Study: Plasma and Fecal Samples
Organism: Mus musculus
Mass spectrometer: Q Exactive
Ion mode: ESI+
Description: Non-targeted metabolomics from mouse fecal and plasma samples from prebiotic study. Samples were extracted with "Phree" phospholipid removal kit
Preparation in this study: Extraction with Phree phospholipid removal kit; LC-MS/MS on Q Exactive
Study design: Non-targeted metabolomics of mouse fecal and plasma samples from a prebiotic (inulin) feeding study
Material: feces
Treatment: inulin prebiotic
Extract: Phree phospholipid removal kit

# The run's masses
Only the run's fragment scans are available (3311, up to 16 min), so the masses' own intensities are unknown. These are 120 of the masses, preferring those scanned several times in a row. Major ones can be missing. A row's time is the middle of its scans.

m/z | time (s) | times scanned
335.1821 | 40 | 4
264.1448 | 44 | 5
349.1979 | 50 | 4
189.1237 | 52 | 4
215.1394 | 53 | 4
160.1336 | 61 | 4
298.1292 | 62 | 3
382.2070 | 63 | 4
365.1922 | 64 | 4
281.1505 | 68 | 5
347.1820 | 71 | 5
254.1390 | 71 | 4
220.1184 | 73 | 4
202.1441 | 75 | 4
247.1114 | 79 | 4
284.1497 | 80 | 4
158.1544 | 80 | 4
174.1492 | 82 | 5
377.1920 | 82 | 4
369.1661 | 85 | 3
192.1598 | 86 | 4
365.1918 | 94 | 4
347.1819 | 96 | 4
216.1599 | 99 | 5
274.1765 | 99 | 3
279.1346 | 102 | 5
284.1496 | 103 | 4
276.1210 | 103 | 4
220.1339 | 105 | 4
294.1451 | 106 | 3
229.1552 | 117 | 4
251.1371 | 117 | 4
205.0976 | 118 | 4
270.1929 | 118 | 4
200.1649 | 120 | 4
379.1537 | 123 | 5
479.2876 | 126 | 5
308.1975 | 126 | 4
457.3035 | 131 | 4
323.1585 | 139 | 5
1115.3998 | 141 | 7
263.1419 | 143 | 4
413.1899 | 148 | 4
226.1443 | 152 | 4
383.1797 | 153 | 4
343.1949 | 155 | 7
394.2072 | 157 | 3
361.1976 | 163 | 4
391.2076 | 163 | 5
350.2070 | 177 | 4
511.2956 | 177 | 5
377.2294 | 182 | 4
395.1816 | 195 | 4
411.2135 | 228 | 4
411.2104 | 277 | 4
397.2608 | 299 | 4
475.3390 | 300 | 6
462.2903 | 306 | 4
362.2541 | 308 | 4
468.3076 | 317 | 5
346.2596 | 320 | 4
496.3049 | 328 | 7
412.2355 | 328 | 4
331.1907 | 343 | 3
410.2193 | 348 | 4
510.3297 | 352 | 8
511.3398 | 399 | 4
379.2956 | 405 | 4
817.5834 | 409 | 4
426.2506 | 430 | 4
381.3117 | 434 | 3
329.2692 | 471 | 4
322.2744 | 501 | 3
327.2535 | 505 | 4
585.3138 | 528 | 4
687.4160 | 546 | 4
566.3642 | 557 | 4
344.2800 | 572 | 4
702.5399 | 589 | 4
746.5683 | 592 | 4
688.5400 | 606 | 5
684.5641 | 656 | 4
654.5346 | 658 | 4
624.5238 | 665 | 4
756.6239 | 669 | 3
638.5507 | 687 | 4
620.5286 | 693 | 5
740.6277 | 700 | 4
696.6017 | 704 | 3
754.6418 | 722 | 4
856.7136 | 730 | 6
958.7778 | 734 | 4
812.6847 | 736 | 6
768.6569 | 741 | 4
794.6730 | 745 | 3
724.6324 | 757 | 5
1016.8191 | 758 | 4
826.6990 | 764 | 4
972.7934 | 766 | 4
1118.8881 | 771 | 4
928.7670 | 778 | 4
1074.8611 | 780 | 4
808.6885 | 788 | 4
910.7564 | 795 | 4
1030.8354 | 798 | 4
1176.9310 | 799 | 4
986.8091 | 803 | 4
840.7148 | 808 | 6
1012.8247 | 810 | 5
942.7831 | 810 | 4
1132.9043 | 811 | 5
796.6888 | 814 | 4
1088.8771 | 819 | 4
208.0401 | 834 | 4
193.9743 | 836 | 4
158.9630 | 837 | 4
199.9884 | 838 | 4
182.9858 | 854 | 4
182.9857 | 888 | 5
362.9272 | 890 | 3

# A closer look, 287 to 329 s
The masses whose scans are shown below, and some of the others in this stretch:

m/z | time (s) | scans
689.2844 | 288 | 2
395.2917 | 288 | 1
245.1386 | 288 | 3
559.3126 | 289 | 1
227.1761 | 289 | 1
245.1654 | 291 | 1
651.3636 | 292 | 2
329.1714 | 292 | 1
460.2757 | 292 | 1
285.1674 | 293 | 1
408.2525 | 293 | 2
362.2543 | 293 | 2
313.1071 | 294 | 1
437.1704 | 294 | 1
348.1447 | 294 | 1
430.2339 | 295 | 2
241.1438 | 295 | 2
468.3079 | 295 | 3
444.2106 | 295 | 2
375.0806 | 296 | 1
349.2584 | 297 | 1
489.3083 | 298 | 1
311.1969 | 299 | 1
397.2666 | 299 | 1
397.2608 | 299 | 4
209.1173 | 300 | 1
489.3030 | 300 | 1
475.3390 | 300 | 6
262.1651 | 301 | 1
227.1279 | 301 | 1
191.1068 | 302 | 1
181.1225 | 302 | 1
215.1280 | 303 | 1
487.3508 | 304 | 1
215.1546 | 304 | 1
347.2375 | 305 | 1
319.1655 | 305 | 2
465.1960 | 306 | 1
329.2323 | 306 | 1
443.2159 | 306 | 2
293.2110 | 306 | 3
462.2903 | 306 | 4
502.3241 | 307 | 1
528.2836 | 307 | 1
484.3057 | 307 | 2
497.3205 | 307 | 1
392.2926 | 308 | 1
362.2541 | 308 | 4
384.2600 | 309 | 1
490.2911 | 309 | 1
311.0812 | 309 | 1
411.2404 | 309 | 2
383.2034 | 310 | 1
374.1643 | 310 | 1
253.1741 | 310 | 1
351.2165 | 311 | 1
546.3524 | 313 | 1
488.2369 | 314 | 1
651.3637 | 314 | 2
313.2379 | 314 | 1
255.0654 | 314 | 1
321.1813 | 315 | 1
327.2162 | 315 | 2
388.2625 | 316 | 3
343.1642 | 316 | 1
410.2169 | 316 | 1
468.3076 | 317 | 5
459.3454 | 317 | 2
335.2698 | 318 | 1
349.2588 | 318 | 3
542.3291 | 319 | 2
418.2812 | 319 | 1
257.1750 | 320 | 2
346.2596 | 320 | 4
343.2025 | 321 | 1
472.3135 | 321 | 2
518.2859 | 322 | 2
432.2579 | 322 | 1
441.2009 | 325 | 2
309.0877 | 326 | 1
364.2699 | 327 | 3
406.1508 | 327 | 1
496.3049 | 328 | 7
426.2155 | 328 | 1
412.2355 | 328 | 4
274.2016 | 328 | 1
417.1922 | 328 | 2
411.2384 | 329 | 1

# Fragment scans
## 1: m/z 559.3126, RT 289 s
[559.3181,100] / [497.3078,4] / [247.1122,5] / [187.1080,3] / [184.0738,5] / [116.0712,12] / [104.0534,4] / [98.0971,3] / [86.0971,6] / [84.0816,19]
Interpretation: By mass alone: 116.0712 C5H10NO2+, 98.0971 C6H12N+, 86.0971 C5H12N+, 84.0816 C5H10N+. Often a marker: 84.0816 (lysine or pipecolate immonium); isomers are possible.

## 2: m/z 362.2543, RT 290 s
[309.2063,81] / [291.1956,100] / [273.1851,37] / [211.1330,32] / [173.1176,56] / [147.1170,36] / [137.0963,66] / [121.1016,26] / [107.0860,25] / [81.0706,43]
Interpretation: The ion is C18H36NO6+. (p = 1.00).
Peaks: 309.2063 = C18H29O4+ loss of 2 H2O + NH3; 291.1956 = C18H27O3+; 273.1851 = C18H25O2+; 173.1176 = C9H17O3+ loss of C9H19NO3; 147.1170 = C11H15+; 137.0963 = C9H13O+; 121.1016 = C9H13+; 107.0860 = C8H11+; 81.0706 = C6H9+

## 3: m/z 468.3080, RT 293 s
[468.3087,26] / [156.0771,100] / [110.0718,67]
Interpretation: Likely formula C24H41N3O6 ([M+H]+, ion C24H42N3O6+). (p = 0.97). Likely class: Carboxylic acids and derivatives.
Peaks: 468.3087 = precursor; 156.0771 = C6H10N3O2+; 110.0718 = C5H8N3+

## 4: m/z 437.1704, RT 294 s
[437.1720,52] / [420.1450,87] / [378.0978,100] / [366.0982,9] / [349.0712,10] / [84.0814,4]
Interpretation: Precursor loses NH3 to 420.1450, C3H9N to 378.0978. Candidate ion formulas, none certain: C16H29N4O8S+, score 0.54. Under C16H29N4O8S+: peaks explained: 420.1450 C16H26N3O8S+, 378.0978 C13H20N3O8S+, 366.0982 C12H20N3O8S+, 349.0712 C12H17N2O8S+, 84.0814 C5H10N+.

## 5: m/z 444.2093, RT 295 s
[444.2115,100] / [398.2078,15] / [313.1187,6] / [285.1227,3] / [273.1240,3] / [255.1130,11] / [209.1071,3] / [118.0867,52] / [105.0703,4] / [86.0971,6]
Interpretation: By mass alone: 118.0867 C5H12NO2+, 105.0703 C8H9+, 86.0971 C5H12N+.

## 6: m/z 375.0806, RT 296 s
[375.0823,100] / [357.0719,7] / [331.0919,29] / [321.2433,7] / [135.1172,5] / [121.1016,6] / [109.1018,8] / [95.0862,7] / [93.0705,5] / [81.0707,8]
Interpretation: Precursor loses H2O to 357.0719, CO2 to 331.0919. By mass alone: 135.1172 C10H15+, 121.1016 C9H13+, 109.1018 C8H13+, 95.0862 C7H11+, 93.0705 C7H9+, 81.0707 C6H9+. Candidate ion formulas, none certain: C21H15N2O3S+, score 0.42; C10H20N2O11P+, score 0.16.

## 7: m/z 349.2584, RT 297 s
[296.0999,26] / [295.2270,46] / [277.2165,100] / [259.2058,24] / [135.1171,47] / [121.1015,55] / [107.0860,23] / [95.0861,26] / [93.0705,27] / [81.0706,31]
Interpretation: Precursor loses 3 H2O to 295.2270. Candidate ion formulas, none certain: C18H37O6+, score 0.75. The first would be C18H36O6 as [M+H]+. Under C18H37O6+: assigned ions: 295.2270 C18H31O3+, 277.2165 C18H29O2+, 259.2058 C18H27O+, 135.1171 C10H15+, 121.1015 C9H13+, 107.0860 C8H11+, 95.0861 C7H11+, 93.0705 C7H9+, 81.0706 C6H9+. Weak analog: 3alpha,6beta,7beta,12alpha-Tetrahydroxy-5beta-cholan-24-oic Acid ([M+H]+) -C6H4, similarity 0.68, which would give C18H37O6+.

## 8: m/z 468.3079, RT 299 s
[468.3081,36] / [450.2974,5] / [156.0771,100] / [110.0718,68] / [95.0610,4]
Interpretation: Likely formula C24H41N3O6 ([M+H]+, ion C24H42N3O6+). (p = 0.97). Likely class: Carboxylic acids and derivatives.
Peaks: 468.3081 = precursor; 450.2974 = C24H40N3O5+ loss of H2O; 156.0771 = C6H10N3O2+; 110.0718 = C5H8N3+; 95.0610 = C5H7N2+

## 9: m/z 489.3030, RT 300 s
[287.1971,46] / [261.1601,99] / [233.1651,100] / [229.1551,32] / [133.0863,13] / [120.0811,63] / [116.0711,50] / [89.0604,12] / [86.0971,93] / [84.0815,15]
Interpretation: By mass alone: 133.0863 C6H13O3+, 120.0811 C8H10N+, 116.0711 C5H10NO2+, 89.0604 C4H9O2+, 86.0971 C5H12N+, 84.0815 C5H10N+. Often a marker: 120.0811 (phenylalanine immonium), 86.0971 (leucine or isoleucine immonium); isomers are possible.

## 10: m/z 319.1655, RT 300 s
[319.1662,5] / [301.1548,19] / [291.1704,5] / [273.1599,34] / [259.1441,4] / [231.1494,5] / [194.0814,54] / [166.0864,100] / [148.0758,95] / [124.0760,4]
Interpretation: Likely formula C17H22N2O4 ([M+H]+, ion C17H23N2O4+). (p = 0.95).
Peaks: 319.1662 = precursor; 301.1548 = C17H21N2O3+ loss of H2O; 291.1704 = C16H23N2O3+ loss of CO; 273.1599 = C16H21N2O2+ loss of CH2O2; 259.1441 = C15H19N2O2+ loss of C2H4O2; 231.1494 = C14H19N2O+ loss of C3H4O3; 194.0814 = C10H12NO3+ loss of C7H11NO; 166.0864 = C9H12NO2+ loss of C8H11NO2; 148.0758 = C9H10NO+ loss of C8H13NO3; 124.0760 = C7H10NO+ loss of C10H13NO3

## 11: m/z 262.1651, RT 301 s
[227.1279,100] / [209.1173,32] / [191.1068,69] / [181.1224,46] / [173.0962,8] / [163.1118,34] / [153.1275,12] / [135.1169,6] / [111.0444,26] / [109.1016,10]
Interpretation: Likely formula C12H20O5 ([M+NH4]+, ion C12H24NO5+). (p = 0.99).
Peaks: 227.1279 = C12H19O4+ loss of H2O + NH3; 209.1173 = C12H17O3+ loss of 2 H2O + NH3; 191.1068 = C12H15O2+; 181.1224 = C11H17O2+; 173.0962 = C12H13O+; 163.1118 = C11H15O+; 153.1275 = C10H17O+ loss of C2H7NO4; 135.1169 = C10H15+; 111.0444 = C6H7O2+; 109.1016 = C8H13+ loss of C4H11NO5

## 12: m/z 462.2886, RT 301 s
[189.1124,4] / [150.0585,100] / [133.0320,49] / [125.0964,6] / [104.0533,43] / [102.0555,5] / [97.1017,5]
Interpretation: Ion formula probably C23H44NO6S+. (p = 0.72).
Peaks: 189.1124 = C9H17O4+; 150.0585 = C5H12NO2S+; 133.0320 = C5H9O2S+; 125.0964 = C8H13O+; 104.0533 = C4H10NS+; 102.0555 = C4H8NO2+; 97.1017 = C7H13+

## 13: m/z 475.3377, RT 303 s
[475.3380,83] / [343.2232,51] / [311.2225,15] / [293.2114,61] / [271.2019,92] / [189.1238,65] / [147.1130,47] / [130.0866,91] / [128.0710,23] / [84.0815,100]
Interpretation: Ion formula probably C24H47N2O7+. (p = 0.59).
Peaks: 475.3380 = precursor; 343.2232 = C17H31N2O5+ loss of C7H16O2; 311.2225 = C18H31O4+ loss of C6H16N2O3; 271.2019 = C14H27N2O3+; 189.1238 = C8H17N2O3+; 147.1130 = C6H15N2O2+; 130.0866 = C6H12NO2+; 128.0710 = C6H10NO2+; 84.0815 = C5H10N+

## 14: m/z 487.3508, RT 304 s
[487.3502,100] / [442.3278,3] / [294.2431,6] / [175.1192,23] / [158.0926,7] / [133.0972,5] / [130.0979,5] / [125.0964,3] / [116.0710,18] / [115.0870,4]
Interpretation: Candidate ion formulas, none certain: C24H47N4O6+, score 0.67. The first would be C24H46N4O6 as [M+H]+. Under C24H47N4O6+: assigned ions: 442.3278 C23H44N3O5+, 294.2431 C18H32NO2+, 175.1192 C6H15N4O2+, 158.0926 C6H12N3O2+, 133.0972 C5H13N2O2+, 130.0979 C5H12N3O+, 125.0964 C8H13O+, 116.0710 C5H10NO2+, 115.0870 C5H11N2O+.

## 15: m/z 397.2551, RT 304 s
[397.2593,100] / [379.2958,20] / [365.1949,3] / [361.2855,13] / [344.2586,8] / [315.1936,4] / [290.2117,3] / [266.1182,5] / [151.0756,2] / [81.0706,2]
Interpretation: By mass alone: 81.0706 C6H9+.

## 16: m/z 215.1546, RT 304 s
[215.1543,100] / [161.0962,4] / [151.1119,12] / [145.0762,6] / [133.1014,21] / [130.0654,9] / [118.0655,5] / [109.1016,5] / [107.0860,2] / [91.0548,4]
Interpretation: Ion formula probably C14H19N2+. (p = 0.82).
Peaks: 215.1543 = precursor; 145.0762 = C9H9N2+ loss of C5H10; 133.1014 = C10H13+ loss of C4H6N2; 130.0654 = C9H8N+ loss of C5H11N; 118.0655 = C8H8N+ loss of C6H11N; 109.1016 = C8H13+ loss of C6H6N2; 107.0860 = C8H11+ loss of C6H8N2; 91.0548 = C7H7+ loss of C7H12N2

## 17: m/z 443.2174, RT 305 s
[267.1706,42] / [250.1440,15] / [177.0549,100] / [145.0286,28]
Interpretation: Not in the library, but it fragments like Diferuloyl putrescine (COc1cc(C=CC(=O)NCCCCNC(=O)C=Cc2ccc(O)c(OC)c2)ccc1O) offset by +2.0157 = +H2. (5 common, 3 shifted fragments) So [M+H]+ of C24H30N2O6. Suggests two more hydrogens (a reduced form). Treat the relationship as a lead only.
Peaks: 267.1706 = C14H23N2O3+ loss of C10H8O3; 250.1440 = C14H20NO3+ loss of C10H11NO3; 177.0549 = C10H9O3+; 145.0286 = C9H5O2+

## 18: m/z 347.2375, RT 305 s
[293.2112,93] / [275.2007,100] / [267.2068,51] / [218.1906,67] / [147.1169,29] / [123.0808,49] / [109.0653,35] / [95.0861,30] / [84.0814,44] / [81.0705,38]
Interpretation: By mass alone: 147.1169 C11H15+, 123.0808 C8H11O+, 109.0653 C7H9O+, 95.0861 C7H11+, 84.0814 C5H10N+, 81.0705 C6H9+. Often a marker: 84.0814 (lysine or pipecolate immonium); isomers are possible.

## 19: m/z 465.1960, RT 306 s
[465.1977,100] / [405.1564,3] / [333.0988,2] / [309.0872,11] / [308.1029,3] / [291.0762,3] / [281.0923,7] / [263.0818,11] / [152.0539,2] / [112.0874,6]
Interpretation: Elutes with scan 17, and the two masses fit one molecule, C24H30N2O6, as [M+H]+ there and [M+Na]+ here. Without that clue: Not annotated.

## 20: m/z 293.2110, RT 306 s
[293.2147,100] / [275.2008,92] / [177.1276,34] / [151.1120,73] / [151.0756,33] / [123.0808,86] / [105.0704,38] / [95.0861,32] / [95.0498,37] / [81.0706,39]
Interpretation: Tentative: 8-[3-oxo-2-[(E)-pent-2-enyl]cyclopenten-1-yl]octanoic acid (C18H28O3, [M+H]+), CCC=CCC1=C(CCCCCCCC(=O)O)CCC1=O, or a close isomer. Compound class: Fatty Acyls.
Peaks: 293.2147 = precursor; 275.2008 = C18H27O2+ loss of H2O; 177.1276 = C12H17O+ loss of C6H12O2; 123.0808 = C8H11O+ loss of C10H18O2; 105.0704 = C8H9+ loss of C10H20O3; 95.0861 = C7H11+ loss of C11H18O3; 95.0498 = C6H7O+ loss of C12H22O2; 81.0706 = C6H9+

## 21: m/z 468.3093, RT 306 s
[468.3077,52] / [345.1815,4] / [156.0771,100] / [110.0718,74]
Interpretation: Likely formula C24H41N3O6 ([M+H]+, ion C24H42N3O6+). (p = 0.97). Likely class: Carboxylic acids and derivatives.
Peaks: 468.3077 = precursor; 156.0771 = C6H10N3O2+; 110.0718 = C5H8N3+

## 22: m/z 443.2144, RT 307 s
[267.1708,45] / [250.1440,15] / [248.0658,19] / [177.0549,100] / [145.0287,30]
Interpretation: Candidate ion formulas, none certain: C19H31N4O8+, score 0.13.

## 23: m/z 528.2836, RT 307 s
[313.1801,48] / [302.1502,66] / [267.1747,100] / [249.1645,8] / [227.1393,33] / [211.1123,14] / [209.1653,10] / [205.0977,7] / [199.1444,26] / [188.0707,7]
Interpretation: Not annotated.

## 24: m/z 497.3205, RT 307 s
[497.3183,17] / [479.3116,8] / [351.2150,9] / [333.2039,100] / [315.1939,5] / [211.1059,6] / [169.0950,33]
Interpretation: Not annotated.

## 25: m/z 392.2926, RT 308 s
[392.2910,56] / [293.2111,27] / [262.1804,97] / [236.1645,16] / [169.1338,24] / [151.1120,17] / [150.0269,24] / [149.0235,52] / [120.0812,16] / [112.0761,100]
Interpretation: By mass alone: 120.0812 C8H10N+, 112.0761 C6H10NO+. Often a marker: 120.0812 (phenylalanine immonium); isomers are possible.

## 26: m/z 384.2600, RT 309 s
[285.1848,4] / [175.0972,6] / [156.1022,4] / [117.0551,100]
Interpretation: Ion formula probably C17H38NO8+. (p = 0.53).
Structure candidates for C17H34O8 [M+NH4]+, most likely first: CC(C)(C)OC(=O)CCOCCOCCOCCOCCOCCO, p=19%; none of these, p=81%
Peaks: 175.0972 = C8H15O4+; 156.1022 = C8H14NO2+; 117.0551 = C5H9O3+

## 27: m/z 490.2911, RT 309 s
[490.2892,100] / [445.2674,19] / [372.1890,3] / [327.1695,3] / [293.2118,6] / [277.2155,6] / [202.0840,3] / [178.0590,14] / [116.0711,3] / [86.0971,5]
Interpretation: Ion formula probably C24H41N3NaO6+. Another ion of the same compound would help confirm this. (p = 0.70).
Peaks: 490.2892 = precursor; 445.2674 = C23H38N2NaO5+ loss of CH3NO; 372.1890 = C18H27N3NaO4+ loss of C6H14O2; 327.1695 = C17H24N2NaO3+ loss of C7H17NO3; 293.2118 = C18H29O3+ loss of C6H12N3NaO3; 277.2155 = C16H30NaO2+; 202.0840 = C10H13NNaO2+; 178.0590 = C6H9N3NaO2+; 116.0711 = C5H10NO2+; 86.0971 = C5H12N+

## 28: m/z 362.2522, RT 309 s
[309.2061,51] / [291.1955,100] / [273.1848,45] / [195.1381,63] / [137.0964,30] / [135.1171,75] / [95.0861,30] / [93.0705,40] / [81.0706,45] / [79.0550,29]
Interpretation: Likely formula C18H32O6 ([M+NH4]+, ion C18H36NO6+). (p = 0.97).
Structure candidates for C18H32O6 [M+NH4]+, most likely first: delta10-13-PhytoF, CCC1OC(C(O)C=CC(O)CCCCCCCC(=O)O)CC1O, p=5%; delta14-9-PhytoF, CCC(O)C=CC(O)C1CC(O)C(CCCCCCCC(=O)O)O1, p=4%; FA 18:2+4O, CCC(O)C1CC(O)C(C=CC(O)CCCCCCCC(=O)O)O1, p=4%; delta14-10-PhytoF, CCC(O)C=CC1OC(C(O)CCCCCCCC(=O)O)CC1O, p=4%; none of these, p=83%
Peaks: 309.2061 = C18H29O4+ loss of 2 H2O + NH3; 291.1955 = C18H27O3+; 273.1848 = C18H25O2+; 195.1381 = C12H19O2+; 137.0964 = C9H13O+; 135.1171 = C10H15+; 95.0861 = C7H11+; 93.0705 = C7H9+; 81.0706 = C6H9+; 79.0550 = C6H7+

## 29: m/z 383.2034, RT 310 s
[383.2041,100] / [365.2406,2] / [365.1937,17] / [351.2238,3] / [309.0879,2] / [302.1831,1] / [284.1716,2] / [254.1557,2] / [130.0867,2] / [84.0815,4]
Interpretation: Precursor loses H2O to 365.1937. By mass alone: 130.0867 C6H12NO2+, 84.0815 C5H10N+. Often a marker: 84.0815 (lysine or pipecolate immonium); isomers are possible. Candidate ion formulas, none certain: C15H31N2O9+, score 0.44.

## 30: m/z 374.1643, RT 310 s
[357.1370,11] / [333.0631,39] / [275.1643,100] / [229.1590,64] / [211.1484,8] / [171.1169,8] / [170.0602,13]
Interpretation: Likely formula C17H24O6S ([M+NH4]+, ion C17H28NO6S+). (p = 0.89).
Peaks: 357.1370 = C17H25O6S+ loss of NH3; 275.1643 = C17H23O3+; 229.1590 = C16H21O+; 211.1484 = C16H19+; 171.1169 = C13H15+; 170.0602 = C11H8NO+

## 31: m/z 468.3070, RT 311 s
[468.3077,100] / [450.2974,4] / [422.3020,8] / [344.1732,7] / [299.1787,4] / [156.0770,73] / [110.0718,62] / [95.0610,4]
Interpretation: Likely formula C24H41N3O6 ([M+H]+, ion C24H42N3O6+). (p = 0.95). Likely class: Carboxylic acids and derivatives.
Peaks: 468.3077 = precursor; 450.2974 = C24H40N3O5+ loss of H2O; 422.3020 = C23H40N3O4+ loss of CH2O2; 156.0770 = C6H10N3O2+; 110.0718 = C5H8N3+; 95.0610 = C5H7N2+

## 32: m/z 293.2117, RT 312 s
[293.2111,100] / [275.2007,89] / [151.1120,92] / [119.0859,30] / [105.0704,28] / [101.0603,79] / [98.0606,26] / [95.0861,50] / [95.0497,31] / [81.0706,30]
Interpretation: Formula only (level 4): ion C18H29O3+; adduct uncertain.
Peaks: 293.2111 = precursor; 275.2007 = C18H27O2+ loss of H2O; 151.1120 = C10H15O+ loss of C8H14O2; 119.0859 = C9H11+ loss of C9H18O3; 105.0704 = C8H9+ loss of C10H20O3; 101.0603 = C5H9O2+ loss of C13H20O; 95.0861 = C7H11+ loss of C11H18O3; 95.0497 = C6H7O+ loss of C12H22O2; 81.0706 = C6H9+

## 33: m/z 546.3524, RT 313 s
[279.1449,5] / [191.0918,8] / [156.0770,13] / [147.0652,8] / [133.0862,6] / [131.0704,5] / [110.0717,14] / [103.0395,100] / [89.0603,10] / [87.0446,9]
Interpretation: By mass alone: 156.0770 C6H10N3O2+, 110.0717 C5H8N3+, 103.0395 C4H7O3+, 89.0603 C4H9O2+, 87.0446 C4H7O2+.

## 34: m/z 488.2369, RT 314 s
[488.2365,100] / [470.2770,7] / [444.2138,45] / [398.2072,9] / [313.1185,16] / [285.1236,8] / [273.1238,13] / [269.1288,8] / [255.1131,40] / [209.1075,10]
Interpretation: Unassigned.

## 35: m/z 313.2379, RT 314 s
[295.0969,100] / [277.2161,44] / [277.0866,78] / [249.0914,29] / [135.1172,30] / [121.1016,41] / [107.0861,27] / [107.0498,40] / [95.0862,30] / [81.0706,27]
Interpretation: The ion is C18H33O4+. (p = 1.00).
Peaks: 277.2161 = C18H29O2+ loss of 2 H2O; 135.1172 = C10H15+ loss of C8H18O4; 121.1016 = C9H13+ loss of C9H20O4; 107.0861 = C8H11+; 107.0498 = C7H7O+; 95.0862 = C7H11+; 81.0706 = C6H9+

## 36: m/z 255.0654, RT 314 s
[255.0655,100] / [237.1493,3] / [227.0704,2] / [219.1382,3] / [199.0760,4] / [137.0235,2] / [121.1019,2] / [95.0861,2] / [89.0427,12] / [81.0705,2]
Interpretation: Ion formula probably C15H11O4+.

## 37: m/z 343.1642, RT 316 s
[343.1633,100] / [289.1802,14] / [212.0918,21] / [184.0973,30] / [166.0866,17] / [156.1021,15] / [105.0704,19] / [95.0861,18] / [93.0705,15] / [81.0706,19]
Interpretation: Likely formula C17H24N2O4 ([M+Na]+, ion C17H24N2NaO4+). Another ion of the same compound would help confirm this. (p = 0.81).
Peaks: 343.1633 = precursor; 212.0918 = C10H14NO4+ loss of C7H10NNa; 184.0973 = C9H14NO3+ loss of C8H10NNaO; 166.0866 = C9H12NO2+ loss of C8H12NNaO2; 156.1021 = C8H14NO2+ loss of C9H10NNaO2; 105.0704 = C8H9+; 95.0861 = C7H11+; 93.0705 = C7H9+; 81.0706 = C6H9+

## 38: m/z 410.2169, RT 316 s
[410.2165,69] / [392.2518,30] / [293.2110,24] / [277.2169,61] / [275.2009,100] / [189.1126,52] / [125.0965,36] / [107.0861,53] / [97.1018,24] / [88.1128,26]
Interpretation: Candidate ion formulas, none certain: C21H32NO7+, score 0.86. The first would be C21H31NO7 as [M+H]+. Under C21H32NO7+: fragments: 293.2110 C18H29O3+, 277.2169 C18H29O2+, 275.2009 C18H27O2+, 189.1126 C9H17O4+, 125.0965 C8H13O+, 107.0861 C8H11+, 97.1018 C7H13+, 88.1128 C5H14N+.

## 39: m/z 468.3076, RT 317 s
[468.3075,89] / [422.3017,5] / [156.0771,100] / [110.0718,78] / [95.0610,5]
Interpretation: Likely formula C24H41N3O6 ([M+H]+, ion C24H42N3O6+). (p = 0.97). Likely class: Carboxylic acids and derivatives.
Peaks: 468.3075 = precursor; 422.3017 = C23H40N3O4+ loss of CH2O2; 156.0771 = C6H10N3O2+; 110.0718 = C5H8N3+; 95.0610 = C5H7N2+

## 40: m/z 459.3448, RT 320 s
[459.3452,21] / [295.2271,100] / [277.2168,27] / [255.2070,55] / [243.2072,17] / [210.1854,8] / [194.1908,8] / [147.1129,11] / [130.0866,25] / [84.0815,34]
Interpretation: Likely formula C24H46N2O6 ([M+H]+, ion C24H47N2O6+). (p = 0.71).
Peaks: 459.3452 = precursor; 295.2271 = C18H31O3+ loss of C6H16N2O3; 255.2070 = C14H27N2O2+; 243.2072 = C13H27N2O2+; 210.1854 = C13H24NO+; 194.1908 = C13H24N+; 147.1129 = C6H15N2O2+; 130.0866 = C6H12NO2+; 84.0815 = C5H10N+

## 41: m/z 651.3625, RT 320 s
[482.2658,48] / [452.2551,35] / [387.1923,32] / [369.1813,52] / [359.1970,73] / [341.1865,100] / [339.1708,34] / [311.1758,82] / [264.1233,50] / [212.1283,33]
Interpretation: Ion formula probably C32H51N4O10+. (p = 0.64).
Peaks: 387.1923 = C21H27N2O5+; 369.1813 = C21H25N2O4+; 359.1970 = C20H27N2O4+; 341.1865 = C20H25N2O3+; 339.1708 = C20H23N2O3+; 311.1758 = C19H23N2O2+; 264.1233 = C14H18NO4+; 212.1283 = C11H18NO3+

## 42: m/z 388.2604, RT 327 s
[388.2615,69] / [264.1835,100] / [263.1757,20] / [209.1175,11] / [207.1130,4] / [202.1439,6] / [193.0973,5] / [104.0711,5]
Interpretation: Candidate ion formulas, none certain: C22H34N3O3+, score 0.47.

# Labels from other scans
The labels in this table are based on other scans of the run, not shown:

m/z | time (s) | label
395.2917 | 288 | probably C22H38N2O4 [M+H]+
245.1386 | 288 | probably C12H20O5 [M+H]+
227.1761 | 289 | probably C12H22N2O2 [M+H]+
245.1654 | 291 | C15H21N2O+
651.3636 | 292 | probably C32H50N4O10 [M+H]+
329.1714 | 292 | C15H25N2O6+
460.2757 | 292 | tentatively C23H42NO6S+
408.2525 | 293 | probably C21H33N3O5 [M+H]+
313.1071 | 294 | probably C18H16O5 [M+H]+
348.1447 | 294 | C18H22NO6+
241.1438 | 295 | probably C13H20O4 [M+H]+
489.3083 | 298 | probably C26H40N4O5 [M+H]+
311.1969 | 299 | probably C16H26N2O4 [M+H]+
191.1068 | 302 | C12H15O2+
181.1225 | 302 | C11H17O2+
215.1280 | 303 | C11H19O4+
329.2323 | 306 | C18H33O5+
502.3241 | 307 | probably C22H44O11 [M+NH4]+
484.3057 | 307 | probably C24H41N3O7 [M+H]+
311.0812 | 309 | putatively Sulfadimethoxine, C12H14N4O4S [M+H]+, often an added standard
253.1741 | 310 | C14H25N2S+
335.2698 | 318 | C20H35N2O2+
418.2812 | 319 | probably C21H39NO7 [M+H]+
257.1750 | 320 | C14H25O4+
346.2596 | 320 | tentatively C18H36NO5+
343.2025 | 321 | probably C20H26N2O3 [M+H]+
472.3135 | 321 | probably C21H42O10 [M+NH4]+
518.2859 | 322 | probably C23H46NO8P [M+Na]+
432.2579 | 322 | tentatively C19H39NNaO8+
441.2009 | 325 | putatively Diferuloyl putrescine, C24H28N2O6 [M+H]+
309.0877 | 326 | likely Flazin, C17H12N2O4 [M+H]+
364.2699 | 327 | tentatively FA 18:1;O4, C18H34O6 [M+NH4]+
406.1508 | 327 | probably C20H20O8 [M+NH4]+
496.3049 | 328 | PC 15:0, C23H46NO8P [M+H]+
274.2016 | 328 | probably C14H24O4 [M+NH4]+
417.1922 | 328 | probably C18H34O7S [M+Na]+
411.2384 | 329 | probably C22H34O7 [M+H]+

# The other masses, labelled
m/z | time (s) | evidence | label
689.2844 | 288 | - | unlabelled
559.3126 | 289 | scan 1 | unlabelled
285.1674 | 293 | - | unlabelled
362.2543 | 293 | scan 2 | C18H36NO6+
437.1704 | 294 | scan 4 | unlabelled
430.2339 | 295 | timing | probably [M+Na]+ of the molecule that gives 408.2525 (C21H33N3O5)
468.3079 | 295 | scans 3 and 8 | probably C24H41N3O6 [M+H]+
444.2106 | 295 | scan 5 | unlabelled
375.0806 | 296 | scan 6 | unlabelled
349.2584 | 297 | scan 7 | unlabelled
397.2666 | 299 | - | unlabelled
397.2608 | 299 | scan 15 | unlabelled
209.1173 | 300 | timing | probably [M+H-2H2O]+ of the molecule that gives 262.1651 (C12H20O5)
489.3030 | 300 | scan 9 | unlabelled
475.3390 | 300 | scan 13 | tentatively C24H47N2O7+
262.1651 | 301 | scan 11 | probably C12H20O5 [M+NH4]+
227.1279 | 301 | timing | probably [M+H-H2O]+ of the molecule that gives 262.1651 (C12H20O5)
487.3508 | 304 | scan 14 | unlabelled
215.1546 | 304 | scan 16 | tentatively C14H19N2+
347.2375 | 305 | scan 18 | unlabelled
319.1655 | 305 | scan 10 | probably C17H22N2O4 [M+H]+
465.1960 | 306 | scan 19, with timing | probably [M+Na]+ of the molecule that gives 443.2159 (C24H30N2O6)
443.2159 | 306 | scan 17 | probably C24H30N2O6 [M+H]+
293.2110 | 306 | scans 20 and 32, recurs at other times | tentatively 8-[3-oxo-2-[(E)-pent-2-enyl]cyclopenten-1-yl]octanoic acid or an isomer, C18H28O3 [M+H]+ (perhaps background, or a peak's tail)
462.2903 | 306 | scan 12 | tentatively C23H44NO6S+
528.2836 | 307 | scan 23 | unlabelled
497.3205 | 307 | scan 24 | unlabelled
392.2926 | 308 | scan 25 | unlabelled
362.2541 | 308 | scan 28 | probably C18H32O6 [M+NH4]+
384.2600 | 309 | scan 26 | tentatively C17H38NO8+
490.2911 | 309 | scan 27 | tentatively C24H41N3NaO6+
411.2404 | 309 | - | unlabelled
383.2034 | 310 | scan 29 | unlabelled
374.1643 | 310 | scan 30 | probably C17H24O6S [M+NH4]+
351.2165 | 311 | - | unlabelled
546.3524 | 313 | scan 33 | unlabelled
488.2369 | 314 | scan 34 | unlabelled
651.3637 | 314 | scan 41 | tentatively C32H51N4O10+
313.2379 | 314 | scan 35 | C18H33O4+
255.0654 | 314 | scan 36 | tentatively C15H11O4+
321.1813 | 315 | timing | probably [M+H]+ of the molecule that gives 343.1642 (C17H24N2O4)
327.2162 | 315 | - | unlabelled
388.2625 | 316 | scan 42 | unlabelled
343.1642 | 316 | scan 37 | probably C17H24N2O4 [M+Na]+
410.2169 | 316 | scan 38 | unlabelled
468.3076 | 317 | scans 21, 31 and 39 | probably C24H41N3O6 [M+H]+
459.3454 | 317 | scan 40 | probably C24H46N2O6 [M+H]+
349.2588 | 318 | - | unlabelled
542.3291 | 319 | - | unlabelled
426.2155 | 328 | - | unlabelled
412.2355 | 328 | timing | probably [M+NH4]+ of the molecule that gives 417.1922 (C18H34O7S)

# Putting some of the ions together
- At 293 s, 2 masses probably come from one molecule, C21H33N3O5: 408.2525 [M+H]+ and 430.2339 [M+Na]+.
- At 301 s, 3 masses probably come from one molecule, C12H20O5: 262.1651 [M+NH4]+, 227.1279 [M+H-H2O]+ and 209.1173 [M+H-2H2O]+.
- At 306 s, 2 masses probably come from one molecule, C24H30N2O6: 443.2159 [M+H]+ and 465.1960 [M+Na]+.
- At 316 s, 2 masses probably come from one molecule, C17H24N2O4: 343.1642 [M+Na]+ and 321.1813 [M+H]+.
- At 328 s, 2 masses probably come from one molecule, C18H34O7S: 417.1922 [M+Na]+ and 412.2355 [M+NH4]+.